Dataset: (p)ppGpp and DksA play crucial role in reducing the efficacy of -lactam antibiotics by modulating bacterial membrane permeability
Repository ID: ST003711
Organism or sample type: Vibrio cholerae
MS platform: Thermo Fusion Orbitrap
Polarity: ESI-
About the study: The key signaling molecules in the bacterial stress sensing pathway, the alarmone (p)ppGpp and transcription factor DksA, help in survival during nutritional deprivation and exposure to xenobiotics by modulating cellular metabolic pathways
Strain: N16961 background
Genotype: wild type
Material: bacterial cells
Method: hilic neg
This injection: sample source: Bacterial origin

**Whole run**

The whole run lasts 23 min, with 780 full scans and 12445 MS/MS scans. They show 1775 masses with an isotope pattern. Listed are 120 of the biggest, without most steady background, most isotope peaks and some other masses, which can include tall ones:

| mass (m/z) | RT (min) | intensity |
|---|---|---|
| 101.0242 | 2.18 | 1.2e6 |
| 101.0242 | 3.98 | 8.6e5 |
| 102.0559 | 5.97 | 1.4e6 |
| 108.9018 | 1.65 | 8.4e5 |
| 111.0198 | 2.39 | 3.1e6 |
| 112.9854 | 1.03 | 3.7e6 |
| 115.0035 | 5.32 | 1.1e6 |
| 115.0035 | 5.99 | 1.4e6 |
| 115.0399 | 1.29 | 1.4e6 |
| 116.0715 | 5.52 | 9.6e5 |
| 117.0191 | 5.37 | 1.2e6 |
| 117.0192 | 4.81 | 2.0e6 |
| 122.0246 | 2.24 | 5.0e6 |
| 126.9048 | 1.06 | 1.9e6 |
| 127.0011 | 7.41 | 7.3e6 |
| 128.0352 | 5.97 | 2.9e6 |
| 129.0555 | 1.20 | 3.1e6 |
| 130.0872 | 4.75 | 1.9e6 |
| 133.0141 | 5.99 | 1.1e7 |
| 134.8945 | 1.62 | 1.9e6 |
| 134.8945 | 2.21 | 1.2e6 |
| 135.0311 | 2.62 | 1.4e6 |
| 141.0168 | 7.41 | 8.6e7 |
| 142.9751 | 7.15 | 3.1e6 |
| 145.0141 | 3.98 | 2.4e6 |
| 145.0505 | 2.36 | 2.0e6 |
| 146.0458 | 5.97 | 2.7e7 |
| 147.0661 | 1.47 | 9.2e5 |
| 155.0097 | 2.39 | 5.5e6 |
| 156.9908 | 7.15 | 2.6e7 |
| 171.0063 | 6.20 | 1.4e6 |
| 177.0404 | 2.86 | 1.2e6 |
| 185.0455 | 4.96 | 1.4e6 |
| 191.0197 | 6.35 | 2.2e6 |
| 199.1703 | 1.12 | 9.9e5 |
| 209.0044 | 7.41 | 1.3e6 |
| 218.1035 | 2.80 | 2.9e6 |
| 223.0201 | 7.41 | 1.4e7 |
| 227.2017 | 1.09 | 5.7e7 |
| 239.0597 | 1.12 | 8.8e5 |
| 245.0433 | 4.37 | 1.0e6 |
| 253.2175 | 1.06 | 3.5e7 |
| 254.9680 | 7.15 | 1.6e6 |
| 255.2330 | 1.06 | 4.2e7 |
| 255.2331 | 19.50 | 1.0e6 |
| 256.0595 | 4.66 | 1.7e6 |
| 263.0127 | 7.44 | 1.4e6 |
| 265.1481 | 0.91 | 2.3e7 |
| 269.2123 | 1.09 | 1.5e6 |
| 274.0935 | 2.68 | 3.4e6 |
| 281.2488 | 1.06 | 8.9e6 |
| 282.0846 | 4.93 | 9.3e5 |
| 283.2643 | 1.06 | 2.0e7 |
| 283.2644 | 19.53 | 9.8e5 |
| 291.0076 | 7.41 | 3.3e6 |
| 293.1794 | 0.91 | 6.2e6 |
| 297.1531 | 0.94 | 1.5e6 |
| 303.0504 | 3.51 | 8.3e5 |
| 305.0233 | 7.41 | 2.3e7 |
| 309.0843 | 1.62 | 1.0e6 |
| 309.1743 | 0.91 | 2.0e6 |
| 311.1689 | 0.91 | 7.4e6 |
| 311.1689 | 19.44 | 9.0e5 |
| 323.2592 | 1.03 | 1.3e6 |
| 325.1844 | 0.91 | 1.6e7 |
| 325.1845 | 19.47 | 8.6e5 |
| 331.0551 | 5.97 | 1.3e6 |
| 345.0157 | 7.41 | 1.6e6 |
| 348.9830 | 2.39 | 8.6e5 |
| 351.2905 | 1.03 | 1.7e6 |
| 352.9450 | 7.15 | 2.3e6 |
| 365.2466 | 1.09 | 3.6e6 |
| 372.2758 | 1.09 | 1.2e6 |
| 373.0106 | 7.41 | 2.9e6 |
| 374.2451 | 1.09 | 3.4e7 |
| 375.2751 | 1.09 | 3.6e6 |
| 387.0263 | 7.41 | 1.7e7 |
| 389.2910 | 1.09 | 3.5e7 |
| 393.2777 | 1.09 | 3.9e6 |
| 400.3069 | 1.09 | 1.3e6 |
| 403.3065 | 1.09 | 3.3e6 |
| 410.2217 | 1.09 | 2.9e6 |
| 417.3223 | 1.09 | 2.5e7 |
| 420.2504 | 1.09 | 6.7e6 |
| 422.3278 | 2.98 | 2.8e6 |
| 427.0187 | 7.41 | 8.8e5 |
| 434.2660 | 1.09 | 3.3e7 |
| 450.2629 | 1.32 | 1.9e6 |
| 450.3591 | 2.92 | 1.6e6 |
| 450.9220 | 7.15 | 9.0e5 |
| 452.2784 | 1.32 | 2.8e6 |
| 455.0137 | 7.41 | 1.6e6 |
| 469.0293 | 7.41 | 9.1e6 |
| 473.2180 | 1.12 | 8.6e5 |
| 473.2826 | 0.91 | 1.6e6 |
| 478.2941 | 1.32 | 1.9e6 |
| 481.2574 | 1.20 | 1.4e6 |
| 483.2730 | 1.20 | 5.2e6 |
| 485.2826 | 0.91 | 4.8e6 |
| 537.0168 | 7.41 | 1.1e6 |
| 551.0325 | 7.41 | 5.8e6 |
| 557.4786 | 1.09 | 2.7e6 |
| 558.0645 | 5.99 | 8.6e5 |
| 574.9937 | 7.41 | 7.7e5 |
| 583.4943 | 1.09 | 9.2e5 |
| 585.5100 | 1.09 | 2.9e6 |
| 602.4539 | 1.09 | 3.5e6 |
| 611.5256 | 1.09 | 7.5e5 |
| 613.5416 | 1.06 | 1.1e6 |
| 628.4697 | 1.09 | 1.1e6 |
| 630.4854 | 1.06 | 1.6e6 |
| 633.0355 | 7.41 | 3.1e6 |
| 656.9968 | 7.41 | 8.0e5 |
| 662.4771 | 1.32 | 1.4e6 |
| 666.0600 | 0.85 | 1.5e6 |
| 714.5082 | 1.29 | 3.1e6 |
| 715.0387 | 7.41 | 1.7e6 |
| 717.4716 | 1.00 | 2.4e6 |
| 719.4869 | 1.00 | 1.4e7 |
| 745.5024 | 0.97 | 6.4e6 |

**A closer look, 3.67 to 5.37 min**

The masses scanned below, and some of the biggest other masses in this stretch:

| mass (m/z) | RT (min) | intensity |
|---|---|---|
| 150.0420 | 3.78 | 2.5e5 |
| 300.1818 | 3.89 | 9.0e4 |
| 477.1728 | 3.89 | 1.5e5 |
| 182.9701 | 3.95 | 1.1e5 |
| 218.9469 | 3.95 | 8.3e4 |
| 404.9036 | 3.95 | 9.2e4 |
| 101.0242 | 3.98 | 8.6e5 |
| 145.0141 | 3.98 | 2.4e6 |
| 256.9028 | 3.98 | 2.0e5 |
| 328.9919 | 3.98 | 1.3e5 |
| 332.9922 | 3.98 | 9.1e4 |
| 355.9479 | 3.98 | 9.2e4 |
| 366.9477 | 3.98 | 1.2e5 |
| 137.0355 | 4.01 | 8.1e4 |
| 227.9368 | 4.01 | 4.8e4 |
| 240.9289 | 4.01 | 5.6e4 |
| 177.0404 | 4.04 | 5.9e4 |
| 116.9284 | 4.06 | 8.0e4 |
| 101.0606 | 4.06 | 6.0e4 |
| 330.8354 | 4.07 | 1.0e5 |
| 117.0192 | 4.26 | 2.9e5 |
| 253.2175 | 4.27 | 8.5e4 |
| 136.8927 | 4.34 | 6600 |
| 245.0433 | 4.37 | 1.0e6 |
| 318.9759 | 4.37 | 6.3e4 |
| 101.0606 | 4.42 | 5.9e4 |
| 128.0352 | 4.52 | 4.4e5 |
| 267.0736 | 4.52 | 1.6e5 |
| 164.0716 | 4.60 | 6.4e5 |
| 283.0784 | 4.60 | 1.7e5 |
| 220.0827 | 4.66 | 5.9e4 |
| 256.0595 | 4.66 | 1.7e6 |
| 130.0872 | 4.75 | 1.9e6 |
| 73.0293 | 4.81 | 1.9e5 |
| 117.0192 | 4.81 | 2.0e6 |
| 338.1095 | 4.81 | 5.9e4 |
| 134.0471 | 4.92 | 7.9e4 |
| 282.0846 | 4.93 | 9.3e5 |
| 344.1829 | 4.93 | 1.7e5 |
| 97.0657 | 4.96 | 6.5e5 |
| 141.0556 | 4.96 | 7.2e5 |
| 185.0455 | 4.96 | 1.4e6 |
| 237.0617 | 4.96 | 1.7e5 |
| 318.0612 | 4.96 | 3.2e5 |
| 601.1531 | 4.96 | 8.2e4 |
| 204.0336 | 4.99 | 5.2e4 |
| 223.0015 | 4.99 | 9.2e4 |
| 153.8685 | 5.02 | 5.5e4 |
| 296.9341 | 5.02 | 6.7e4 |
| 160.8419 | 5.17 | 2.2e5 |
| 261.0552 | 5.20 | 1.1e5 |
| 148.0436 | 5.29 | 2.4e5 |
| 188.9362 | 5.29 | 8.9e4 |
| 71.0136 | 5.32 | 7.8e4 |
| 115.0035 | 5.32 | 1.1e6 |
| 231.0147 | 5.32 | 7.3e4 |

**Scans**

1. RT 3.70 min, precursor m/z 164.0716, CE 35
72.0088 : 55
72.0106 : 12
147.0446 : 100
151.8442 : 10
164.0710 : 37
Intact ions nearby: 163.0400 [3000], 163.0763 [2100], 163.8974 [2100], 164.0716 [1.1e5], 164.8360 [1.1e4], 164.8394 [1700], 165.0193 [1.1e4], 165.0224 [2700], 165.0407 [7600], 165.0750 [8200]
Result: [M-H]- of C9H11NO2, probably Phenylalanine, NC(Cc1ccccc1)C(=O)O. (p = 0.73). Likely class: Carboxylic acids and derivatives.
Ranked candidates for C9H11NO2 [M-H]-: Phenylalanine, NC(Cc1ccccc1)C(=O)O (0.73) | not listed (0.27)
Peak formulas, by exact mass: 72.0088 C2H2NO2- (loss of C7H8) | 147.0446 C9H7O2- (loss of NH3) | 164.0710 C9H10NO2- precursor

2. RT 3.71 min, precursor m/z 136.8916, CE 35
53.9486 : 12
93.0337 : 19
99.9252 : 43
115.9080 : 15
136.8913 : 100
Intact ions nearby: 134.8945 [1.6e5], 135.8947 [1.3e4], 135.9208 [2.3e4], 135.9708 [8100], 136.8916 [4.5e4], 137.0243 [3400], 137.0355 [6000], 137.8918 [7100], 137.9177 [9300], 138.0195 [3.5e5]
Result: Reads as inorganic or metal-containing ion. (p = 0.65)

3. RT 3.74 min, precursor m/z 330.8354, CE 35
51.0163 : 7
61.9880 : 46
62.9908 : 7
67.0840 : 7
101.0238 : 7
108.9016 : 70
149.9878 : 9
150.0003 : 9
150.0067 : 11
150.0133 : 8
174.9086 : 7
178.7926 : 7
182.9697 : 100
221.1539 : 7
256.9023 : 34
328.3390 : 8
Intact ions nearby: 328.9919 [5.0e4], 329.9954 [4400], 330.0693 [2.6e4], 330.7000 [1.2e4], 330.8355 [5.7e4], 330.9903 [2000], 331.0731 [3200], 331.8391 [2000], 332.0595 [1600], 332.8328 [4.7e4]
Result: Reads as inorganic or metal-containing ion. (p = 0.80)

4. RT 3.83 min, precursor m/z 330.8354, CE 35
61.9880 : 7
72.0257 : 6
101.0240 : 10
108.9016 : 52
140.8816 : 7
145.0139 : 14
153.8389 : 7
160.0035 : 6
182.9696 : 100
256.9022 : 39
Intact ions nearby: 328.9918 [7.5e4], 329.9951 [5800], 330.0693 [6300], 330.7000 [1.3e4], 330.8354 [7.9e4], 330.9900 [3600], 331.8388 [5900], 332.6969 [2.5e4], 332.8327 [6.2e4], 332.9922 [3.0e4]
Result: Reads as inorganic or metal-containing ion. (p = 0.80)

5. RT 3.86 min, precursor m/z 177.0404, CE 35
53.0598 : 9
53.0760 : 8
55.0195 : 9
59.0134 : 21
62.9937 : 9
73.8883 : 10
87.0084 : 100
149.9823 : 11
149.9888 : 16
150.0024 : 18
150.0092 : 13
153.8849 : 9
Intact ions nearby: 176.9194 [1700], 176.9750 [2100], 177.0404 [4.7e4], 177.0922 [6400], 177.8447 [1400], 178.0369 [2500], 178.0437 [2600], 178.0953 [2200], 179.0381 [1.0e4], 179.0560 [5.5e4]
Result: Composition C6H9O6-; not identified further. (p = 0.99).
Ranked candidates for C6H10O6 [M-H]-: 2,4-dihydroxy-5-(hydroxymethyl)oxolane-2-carboxylic acid, O=C(O)C1(O)CC(O)C(CO)O1 (0.05) | Glucosone, O=CC(=O)C(O)C(O)C(O)CO (0.05) | 2-keto-3-deoxy-d-gluconic acid, O=C(O)C(=O)CC(O)C(O)CO (0.04) | not listed (0.86)
Peak formulas, by exact mass: 55.0195 C3H3O- (loss of C3H6O5) | 59.0134 C2H3O2- (loss of C4H6O4) | 87.0084 C3H3O3- (loss of C3H6O3)

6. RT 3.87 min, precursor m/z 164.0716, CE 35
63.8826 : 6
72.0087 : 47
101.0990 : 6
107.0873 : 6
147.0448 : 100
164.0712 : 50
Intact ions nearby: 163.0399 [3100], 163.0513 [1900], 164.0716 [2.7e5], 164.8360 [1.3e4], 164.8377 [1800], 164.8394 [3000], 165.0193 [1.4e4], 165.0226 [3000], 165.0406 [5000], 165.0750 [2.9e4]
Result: Composition C9H10NO2-; not identified further. (p = 1.00).
Peak formulas, by exact mass: 72.0087 C2H2NO2- (loss of C7H8) | 147.0448 C9H7O2- (loss of NH3) | 164.0712 C9H10NO2- precursor

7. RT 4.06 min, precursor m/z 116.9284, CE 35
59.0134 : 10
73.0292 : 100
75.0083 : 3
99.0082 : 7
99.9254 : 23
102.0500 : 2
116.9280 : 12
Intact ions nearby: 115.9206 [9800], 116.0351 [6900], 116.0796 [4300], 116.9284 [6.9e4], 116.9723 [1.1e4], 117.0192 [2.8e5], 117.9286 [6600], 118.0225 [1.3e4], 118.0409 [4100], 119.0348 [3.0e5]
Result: Unknown. The spectrum may be mixed.

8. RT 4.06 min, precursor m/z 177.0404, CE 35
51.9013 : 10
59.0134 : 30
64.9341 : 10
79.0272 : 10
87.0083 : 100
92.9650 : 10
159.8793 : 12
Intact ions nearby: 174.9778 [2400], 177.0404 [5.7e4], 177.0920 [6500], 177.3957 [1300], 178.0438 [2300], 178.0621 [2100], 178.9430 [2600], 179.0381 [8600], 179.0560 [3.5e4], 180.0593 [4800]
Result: [M-H]- of C6H10O6; a weak lead is 2-keto-3-deoxy-d-gluconic acid, O=C(O)C(=O)CC(O)C(O)CO or something close to it. (p = 0.65).
Ranked candidates for C6H10O6 [M-H]-: 2-keto-3-deoxy-d-gluconic acid, O=C(O)C(=O)CC(O)C(O)CO (0.47) | Glucosone, O=CC(=O)C(O)C(O)C(O)CO (0.16) | 2,4-dihydroxy-5-(hydroxymethyl)oxolane-2-carboxylic acid, O=C(O)C1(O)CC(O)C(CO)O1 (0.06) | not listed (0.31)
Peak formulas, by exact mass: 59.0134 C2H3O2- (loss of C4H6O4) | 87.0083 C3H3O3- (loss of C3H6O3)

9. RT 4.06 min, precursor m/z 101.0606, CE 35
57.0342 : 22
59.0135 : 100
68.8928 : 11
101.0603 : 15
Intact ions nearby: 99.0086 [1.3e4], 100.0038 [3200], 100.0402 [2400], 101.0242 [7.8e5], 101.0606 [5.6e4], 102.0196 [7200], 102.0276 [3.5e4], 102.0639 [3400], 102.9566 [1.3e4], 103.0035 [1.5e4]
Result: Best ion formula, uncertain: C5H9O2-. (p = 0.68) The spectrum may be mixed.
Peak formulas, by exact mass: 57.0342 C3H5O- (loss of C2H4O) | 59.0135 C2H3O2- (loss of C3H6) | 101.0603 C5H9O2- precursor

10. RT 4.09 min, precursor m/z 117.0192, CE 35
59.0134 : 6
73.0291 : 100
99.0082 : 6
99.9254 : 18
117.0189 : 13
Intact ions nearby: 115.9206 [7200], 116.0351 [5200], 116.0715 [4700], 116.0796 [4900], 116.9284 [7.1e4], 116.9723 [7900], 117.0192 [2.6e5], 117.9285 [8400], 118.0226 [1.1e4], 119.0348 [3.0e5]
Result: [M-H]- of C4H6O4, probably Succinic acid, O=C(O)CCC(=O)O. (p = 0.75).
Ranked candidates for C4H6O4 [M-H]-: Succinic acid, O=C(O)CCC(=O)O (0.75) | not listed (0.25)
Peak formulas, by exact mass: 59.0134 C2H3O2- acetate or sugar cross-ring ion | 73.0291 C3H5O2- (loss of CO2) | 99.0082 C4H3O3- (loss of H2O) | 117.0189 C4H5O4- precursor

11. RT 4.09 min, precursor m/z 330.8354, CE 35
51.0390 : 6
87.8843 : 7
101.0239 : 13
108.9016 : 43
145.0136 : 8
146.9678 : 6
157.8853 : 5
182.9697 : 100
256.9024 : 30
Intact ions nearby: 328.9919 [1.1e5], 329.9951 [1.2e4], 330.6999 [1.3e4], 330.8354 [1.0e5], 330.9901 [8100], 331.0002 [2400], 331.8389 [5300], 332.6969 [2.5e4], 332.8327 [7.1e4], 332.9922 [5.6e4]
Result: Reads as inorganic or metal-containing ion. (p = 0.80)

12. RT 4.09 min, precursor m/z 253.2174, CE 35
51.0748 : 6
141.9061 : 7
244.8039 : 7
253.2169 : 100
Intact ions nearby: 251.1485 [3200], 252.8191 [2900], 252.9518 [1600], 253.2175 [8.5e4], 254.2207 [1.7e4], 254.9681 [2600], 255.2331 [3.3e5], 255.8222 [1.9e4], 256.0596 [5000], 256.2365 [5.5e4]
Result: Best ion formula, uncertain: C16H29O2-. This scan alone may not settle the call.

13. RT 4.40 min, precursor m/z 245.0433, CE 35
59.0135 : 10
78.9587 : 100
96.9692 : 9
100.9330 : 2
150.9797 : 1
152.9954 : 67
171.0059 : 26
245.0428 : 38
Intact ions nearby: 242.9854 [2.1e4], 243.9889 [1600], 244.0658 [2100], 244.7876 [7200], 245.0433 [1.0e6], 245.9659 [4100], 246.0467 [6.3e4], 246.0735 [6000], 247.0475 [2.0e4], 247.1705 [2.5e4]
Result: Composition C6H14O8P-; not identified further. (p = 1.00).
Peak formulas, by exact mass: 59.0135 C2H3O2- (loss of C4H11O6P) | 78.9587 O3P- (loss of C6H14O5) | 96.9692 H2O4P- (loss of C6H12O4) | 152.9954 C3H6O5P- (loss of C3H8O3) | 171.0059 C3H8O6P- (loss of C3H6O2) | 245.0428 C6H14O8P- precursor

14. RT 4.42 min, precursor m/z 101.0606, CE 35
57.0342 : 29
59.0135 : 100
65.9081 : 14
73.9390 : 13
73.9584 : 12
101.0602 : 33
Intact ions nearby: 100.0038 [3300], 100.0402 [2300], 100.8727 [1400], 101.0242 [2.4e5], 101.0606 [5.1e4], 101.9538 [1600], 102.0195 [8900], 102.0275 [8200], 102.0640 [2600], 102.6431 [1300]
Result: Composition C5H9O2-; not identified further. (p = 0.95).
Peak formulas, by exact mass: 57.0342 C3H5O- (loss of C2H4O) | 59.0135 C2H3O2- (loss of C3H6) | 101.0602 C5H9O2- precursor

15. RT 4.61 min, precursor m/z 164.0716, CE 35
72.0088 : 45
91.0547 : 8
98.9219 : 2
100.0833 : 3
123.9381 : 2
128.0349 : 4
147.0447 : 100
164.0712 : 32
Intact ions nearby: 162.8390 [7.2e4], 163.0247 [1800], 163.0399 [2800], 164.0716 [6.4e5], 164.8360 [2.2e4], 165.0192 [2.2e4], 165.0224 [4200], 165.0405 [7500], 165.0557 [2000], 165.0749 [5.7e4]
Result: Best structure, with high confidence: Phenylalanine, NC(Cc1ccccc1)C(=O)O (C9H11NO2, [M-H]-). (p = 0.97). Likely class: Carboxylic acids and derivatives.
Ranked candidates for C9H11NO2 [M-H]-: Phenylalanine, NC(Cc1ccccc1)C(=O)O (0.97) | not listed (0.03)
Peak formulas, by exact mass: 72.0088 C2H2NO2- (loss of C7H8) | 91.0547 C7H7- (loss of C2H3NO2) | 147.0447 C9H7O2- (loss of NH3) | 164.0712 C9H10NO2- precursor

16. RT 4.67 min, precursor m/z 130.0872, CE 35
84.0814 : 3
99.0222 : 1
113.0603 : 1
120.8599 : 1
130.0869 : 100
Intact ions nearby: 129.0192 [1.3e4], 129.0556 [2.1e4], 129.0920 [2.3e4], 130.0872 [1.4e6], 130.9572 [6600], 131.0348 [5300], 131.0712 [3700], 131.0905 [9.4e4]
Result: Composition C6H12NO2-; not identified further. (p = 1.00). Likely class: Carboxylic acids and derivatives.
Peak formulas, by exact mass: 84.0814 C5H10N- (loss of CH2O2) | 113.0603 C6H9O2- (loss of NH3) | 130.0869 C6H12NO2- precursor

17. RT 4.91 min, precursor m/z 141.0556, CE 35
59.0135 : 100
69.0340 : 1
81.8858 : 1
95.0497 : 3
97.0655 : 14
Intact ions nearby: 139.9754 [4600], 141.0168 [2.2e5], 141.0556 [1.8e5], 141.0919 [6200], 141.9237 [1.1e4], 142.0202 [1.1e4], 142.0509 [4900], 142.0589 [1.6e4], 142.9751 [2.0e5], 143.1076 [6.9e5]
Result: Composition C7H9O3-; not identified further. (p = 0.92).
Peak formulas, by exact mass: 59.0135 C2H3O2- (loss of C5H6O) | 97.0655 C6H9O- (loss of CO2)

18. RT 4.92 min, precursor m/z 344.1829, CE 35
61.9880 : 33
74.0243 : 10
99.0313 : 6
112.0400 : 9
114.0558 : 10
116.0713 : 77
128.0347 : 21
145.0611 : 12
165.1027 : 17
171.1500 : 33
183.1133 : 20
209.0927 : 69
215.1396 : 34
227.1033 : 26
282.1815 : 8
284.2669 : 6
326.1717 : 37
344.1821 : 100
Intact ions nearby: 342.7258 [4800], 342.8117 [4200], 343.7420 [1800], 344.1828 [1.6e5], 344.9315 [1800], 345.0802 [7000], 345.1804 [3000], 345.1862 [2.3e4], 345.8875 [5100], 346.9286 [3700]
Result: Composition C15H26N3O6-; not identified further. (p = 1.00). Likely class: Carboxylic acids and derivatives.
Peak formulas, by exact mass: 74.0243 C2H4NO2- | 112.0400 C5H6NO2- | 114.0558 C5H8NO2- | 116.0713 C5H10NO2- | 128.0347 C5H6NO3- | 145.0611 C5H9N2O3- (loss of C10H17NO3) | 165.1027 C9H13N2O- (loss of C6H13NO5) | 171.1500 C9H19N2O- (loss of C6H7NO5) | 183.1133 C9H15N2O2- (loss of C6H11NO4) | 209.0927 C10H13N2O3- (loss of C5H13NO3) | 215.1396 C10H19N2O3- (loss of C5H7NO3) | 227.1033 C10H15N2O4- (loss of C5H11NO2) | 282.1815 C14H24N3O3- (loss of CH2O3) | 326.1717 C15H24N3O5- (loss of H2O) | 344.1821 C15H26N3O6- precursor

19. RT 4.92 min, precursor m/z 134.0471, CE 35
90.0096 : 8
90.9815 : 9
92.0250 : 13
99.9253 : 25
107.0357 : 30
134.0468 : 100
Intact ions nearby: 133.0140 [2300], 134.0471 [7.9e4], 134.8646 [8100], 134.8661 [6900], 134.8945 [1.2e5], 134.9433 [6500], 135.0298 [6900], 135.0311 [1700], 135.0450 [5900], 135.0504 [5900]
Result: Likely formula C5H5N5 ([M-H]-, ion C5H4N5-). (p = 0.98).
Ranked candidates for C5H5N5 [M-H]-: Adenine, Nc1nc[nH]c2ncnc1-2 (0.32) | not listed (0.68)
Peak formulas, by exact mass: 90.0096 C4N3- (loss of CH4N2) | 92.0250 C4H2N3- (loss of CH2N2) | 107.0357 C4H3N4- (loss of HCN) | 134.0468 C5H4N5- precursor

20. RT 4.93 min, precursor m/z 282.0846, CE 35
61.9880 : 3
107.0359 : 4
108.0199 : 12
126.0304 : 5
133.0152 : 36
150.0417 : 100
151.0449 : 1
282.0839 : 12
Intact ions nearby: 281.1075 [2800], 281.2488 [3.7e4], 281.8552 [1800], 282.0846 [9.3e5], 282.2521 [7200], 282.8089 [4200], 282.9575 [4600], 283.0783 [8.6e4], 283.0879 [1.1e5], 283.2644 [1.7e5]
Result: [M-H]-, C10H13N5O5, C1(O)C(CO)OC(n2cnc3c(=O)nc(N)[nH]c32)C1O, Guanosine [level 2]. (Purine nucleosides).
Peak formulas, by exact mass: 107.0359 C4H3N4- (loss of C6H9NO5) | 108.0199 C4H2N3O- (loss of C6H10N2O4) | 126.0304 C4H4N3O2- (loss of C6H8N2O3) | 150.0417 C5H4N5O- (loss of C5H8O4) | 282.0839 C10H12N5O5- precursor

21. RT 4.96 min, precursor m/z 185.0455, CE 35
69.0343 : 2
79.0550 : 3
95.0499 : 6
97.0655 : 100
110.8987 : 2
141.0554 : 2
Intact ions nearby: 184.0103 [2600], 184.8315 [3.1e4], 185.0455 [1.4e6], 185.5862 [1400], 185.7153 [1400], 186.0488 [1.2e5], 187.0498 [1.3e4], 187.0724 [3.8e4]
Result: Likely formula C8H10O5 ([M-H]-, ion C8H9O5-). (p = 0.97).
Ranked candidates for C8H10O5 [M-H]-: 3-(2-hydroxy-4-methyl-5-oxo-2H-furan-3-yl)propanoic acid, CC1=C(CCC(=O)O)C(O)OC1=O (0.10) | not listed (0.90)
Peak formulas, by exact mass: 95.0499 C6H7O- (loss of C2H2O4) | 97.0655 C6H9O- (loss of C2O4)

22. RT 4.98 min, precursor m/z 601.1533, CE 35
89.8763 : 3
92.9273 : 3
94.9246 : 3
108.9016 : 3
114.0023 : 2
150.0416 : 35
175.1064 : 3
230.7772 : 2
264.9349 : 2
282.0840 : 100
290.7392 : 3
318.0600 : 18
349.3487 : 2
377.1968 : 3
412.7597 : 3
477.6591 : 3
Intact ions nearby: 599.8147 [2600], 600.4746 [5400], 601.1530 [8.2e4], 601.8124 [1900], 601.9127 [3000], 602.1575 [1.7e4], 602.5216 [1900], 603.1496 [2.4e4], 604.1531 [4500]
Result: Composition C20H26ClN10O10-; not identified further. This ion alone may not settle the call. (p = 0.92).
Peak formulas, by exact mass: 150.0416 C5H4N5O-

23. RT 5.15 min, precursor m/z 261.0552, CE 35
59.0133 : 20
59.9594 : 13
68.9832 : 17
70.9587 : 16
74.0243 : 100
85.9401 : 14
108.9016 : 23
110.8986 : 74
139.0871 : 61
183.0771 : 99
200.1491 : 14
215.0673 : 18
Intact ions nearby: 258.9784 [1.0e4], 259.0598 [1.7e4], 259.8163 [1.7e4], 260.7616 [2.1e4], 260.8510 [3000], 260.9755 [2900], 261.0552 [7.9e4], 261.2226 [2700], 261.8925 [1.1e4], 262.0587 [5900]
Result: Likely formula C9H14N2O5S ([M-H]-, ion C9H13N2O5S-). (p = 0.98). Likely class: Carboxylic acids and derivatives.
Ranked candidates for C9H14N2O5S [M-H]-: O=C(O)CNC(=O)C1CCSCC(C(=O)O)N1 (in silico) (0.13) | O=C(O)C(CS)NC(=O)C1CCCN1C(=O)O (in silico) (0.04) | not listed (0.83)
Peak formulas, by exact mass: 59.0133 C2H3O2- | 74.0243 C2H4NO2- (loss of C7H9NO3S) | 139.0871 C7H11N2O- (loss of C2H2O4S) | 183.0771 C8H11N2O3- (loss of CH2O2S) | 215.0673 C8H11N2O5- (loss of CH2S)

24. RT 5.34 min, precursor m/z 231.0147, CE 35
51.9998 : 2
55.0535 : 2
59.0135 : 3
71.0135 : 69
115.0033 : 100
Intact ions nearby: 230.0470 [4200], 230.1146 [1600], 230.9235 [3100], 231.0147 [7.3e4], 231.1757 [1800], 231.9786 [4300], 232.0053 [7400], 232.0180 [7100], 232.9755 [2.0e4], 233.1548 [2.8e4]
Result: Composition C8H7O8-; not identified further. (p = 1.00).
Peak formulas, by exact mass: 71.0135 C3H3O2- (loss of C5H4O6) | 115.0033 C4H3O4- (loss of C4H4O4)

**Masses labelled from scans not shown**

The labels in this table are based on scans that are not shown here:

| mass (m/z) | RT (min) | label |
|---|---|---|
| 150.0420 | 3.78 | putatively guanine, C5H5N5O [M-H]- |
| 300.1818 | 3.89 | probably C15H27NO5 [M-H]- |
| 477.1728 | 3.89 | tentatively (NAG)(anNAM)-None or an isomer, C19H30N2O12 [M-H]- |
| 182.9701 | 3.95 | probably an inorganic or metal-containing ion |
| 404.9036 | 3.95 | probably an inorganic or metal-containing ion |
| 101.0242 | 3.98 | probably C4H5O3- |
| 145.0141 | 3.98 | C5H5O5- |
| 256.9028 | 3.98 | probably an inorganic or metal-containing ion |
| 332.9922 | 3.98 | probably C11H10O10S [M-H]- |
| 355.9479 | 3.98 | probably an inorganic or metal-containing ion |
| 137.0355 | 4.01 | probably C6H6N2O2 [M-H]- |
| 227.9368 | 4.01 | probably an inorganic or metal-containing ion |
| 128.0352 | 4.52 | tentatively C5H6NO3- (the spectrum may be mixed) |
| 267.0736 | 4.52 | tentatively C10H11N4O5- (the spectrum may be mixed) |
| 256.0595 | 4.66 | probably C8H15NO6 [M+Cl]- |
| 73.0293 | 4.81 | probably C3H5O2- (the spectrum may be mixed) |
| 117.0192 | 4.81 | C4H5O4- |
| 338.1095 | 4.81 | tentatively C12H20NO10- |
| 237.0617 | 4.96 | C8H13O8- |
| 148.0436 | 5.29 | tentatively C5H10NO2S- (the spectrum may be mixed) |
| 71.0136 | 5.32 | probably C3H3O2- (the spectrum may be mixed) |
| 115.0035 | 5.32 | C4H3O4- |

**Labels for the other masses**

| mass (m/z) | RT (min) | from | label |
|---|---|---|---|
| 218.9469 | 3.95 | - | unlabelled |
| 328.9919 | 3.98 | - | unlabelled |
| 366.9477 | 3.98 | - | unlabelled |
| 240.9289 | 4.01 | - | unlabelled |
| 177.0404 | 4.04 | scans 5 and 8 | tentatively 2-keto-3-deoxy-d-gluconic acid or an isomer, C6H10O6 [M-H]- |
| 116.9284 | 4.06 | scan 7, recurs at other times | unlabelled (perhaps background, or a peak's tail) |
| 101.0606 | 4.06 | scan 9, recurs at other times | tentatively C5H9O2- (the spectrum may be mixed) (perhaps background, or a peak's tail) |
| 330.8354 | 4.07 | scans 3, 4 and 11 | probably an inorganic or metal-containing ion |
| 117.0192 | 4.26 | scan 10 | likely Succinic acid, C4H6O4 [M-H]- |
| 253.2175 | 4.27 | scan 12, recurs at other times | tentatively C16H29O2- (perhaps background, or a peak's tail) |
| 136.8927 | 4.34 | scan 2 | probably an inorganic or metal-containing ion |
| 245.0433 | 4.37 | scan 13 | C6H14O8P- |
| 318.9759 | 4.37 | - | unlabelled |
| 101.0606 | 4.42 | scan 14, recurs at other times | C5H9O2- (perhaps background, or a peak's tail) |
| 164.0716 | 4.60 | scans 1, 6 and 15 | likely Phenylalanine, C9H11NO2 [M-H]- |
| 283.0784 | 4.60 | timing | probably [M+NO3]- of the molecule that gives 256.0595 (C8H15NO6) |
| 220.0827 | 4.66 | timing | probably [M-H]- of the molecule that gives 256.0595 (C8H15NO6) |
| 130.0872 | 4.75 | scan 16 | C6H12NO2- |
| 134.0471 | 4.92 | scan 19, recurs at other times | probably C5H5N5 [M-H]- (perhaps background, or a peak's tail) |
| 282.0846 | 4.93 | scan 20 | putatively Guanosine, C10H13N5O5 [M-H]- |
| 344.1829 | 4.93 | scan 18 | C15H26N3O6- |
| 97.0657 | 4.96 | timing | probably an in-source fragment of the molecule that gives 185.0455 (C8H10O5) |
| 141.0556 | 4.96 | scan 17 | C7H9O3- |
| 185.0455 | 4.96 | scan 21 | probably C8H10O5 [M-H]- |
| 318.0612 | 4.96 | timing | probably [M+Cl]- of the molecule that gives 282.0846 (putatively Guanosine) |
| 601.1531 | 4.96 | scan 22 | probably C20H26ClN10O10- |
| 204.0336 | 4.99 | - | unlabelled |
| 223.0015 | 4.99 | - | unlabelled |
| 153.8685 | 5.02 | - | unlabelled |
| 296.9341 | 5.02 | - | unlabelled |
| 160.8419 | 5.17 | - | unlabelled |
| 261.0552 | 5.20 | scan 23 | probably C9H14N2O5S [M-H]- |
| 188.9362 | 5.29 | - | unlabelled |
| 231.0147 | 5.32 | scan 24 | C8H7O8- |

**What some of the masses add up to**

- At 4.66 min, 3 masses probably come from one molecule, C8H15NO6: 256.0595 [M+Cl]-, 220.0827 [M-H]- and 283.0784 [M+NO3]-.
- At 4.93 min, 2 masses probably come from one molecule, putatively Guanosine (C10H13N5O5): 282.0846 [M-H]- and 318.0612 [M+Cl]-.
- At 4.96 min, 2 masses probably come from one molecule, C8H10O5: 185.0455 [M-H]- and 97.0657 fragment.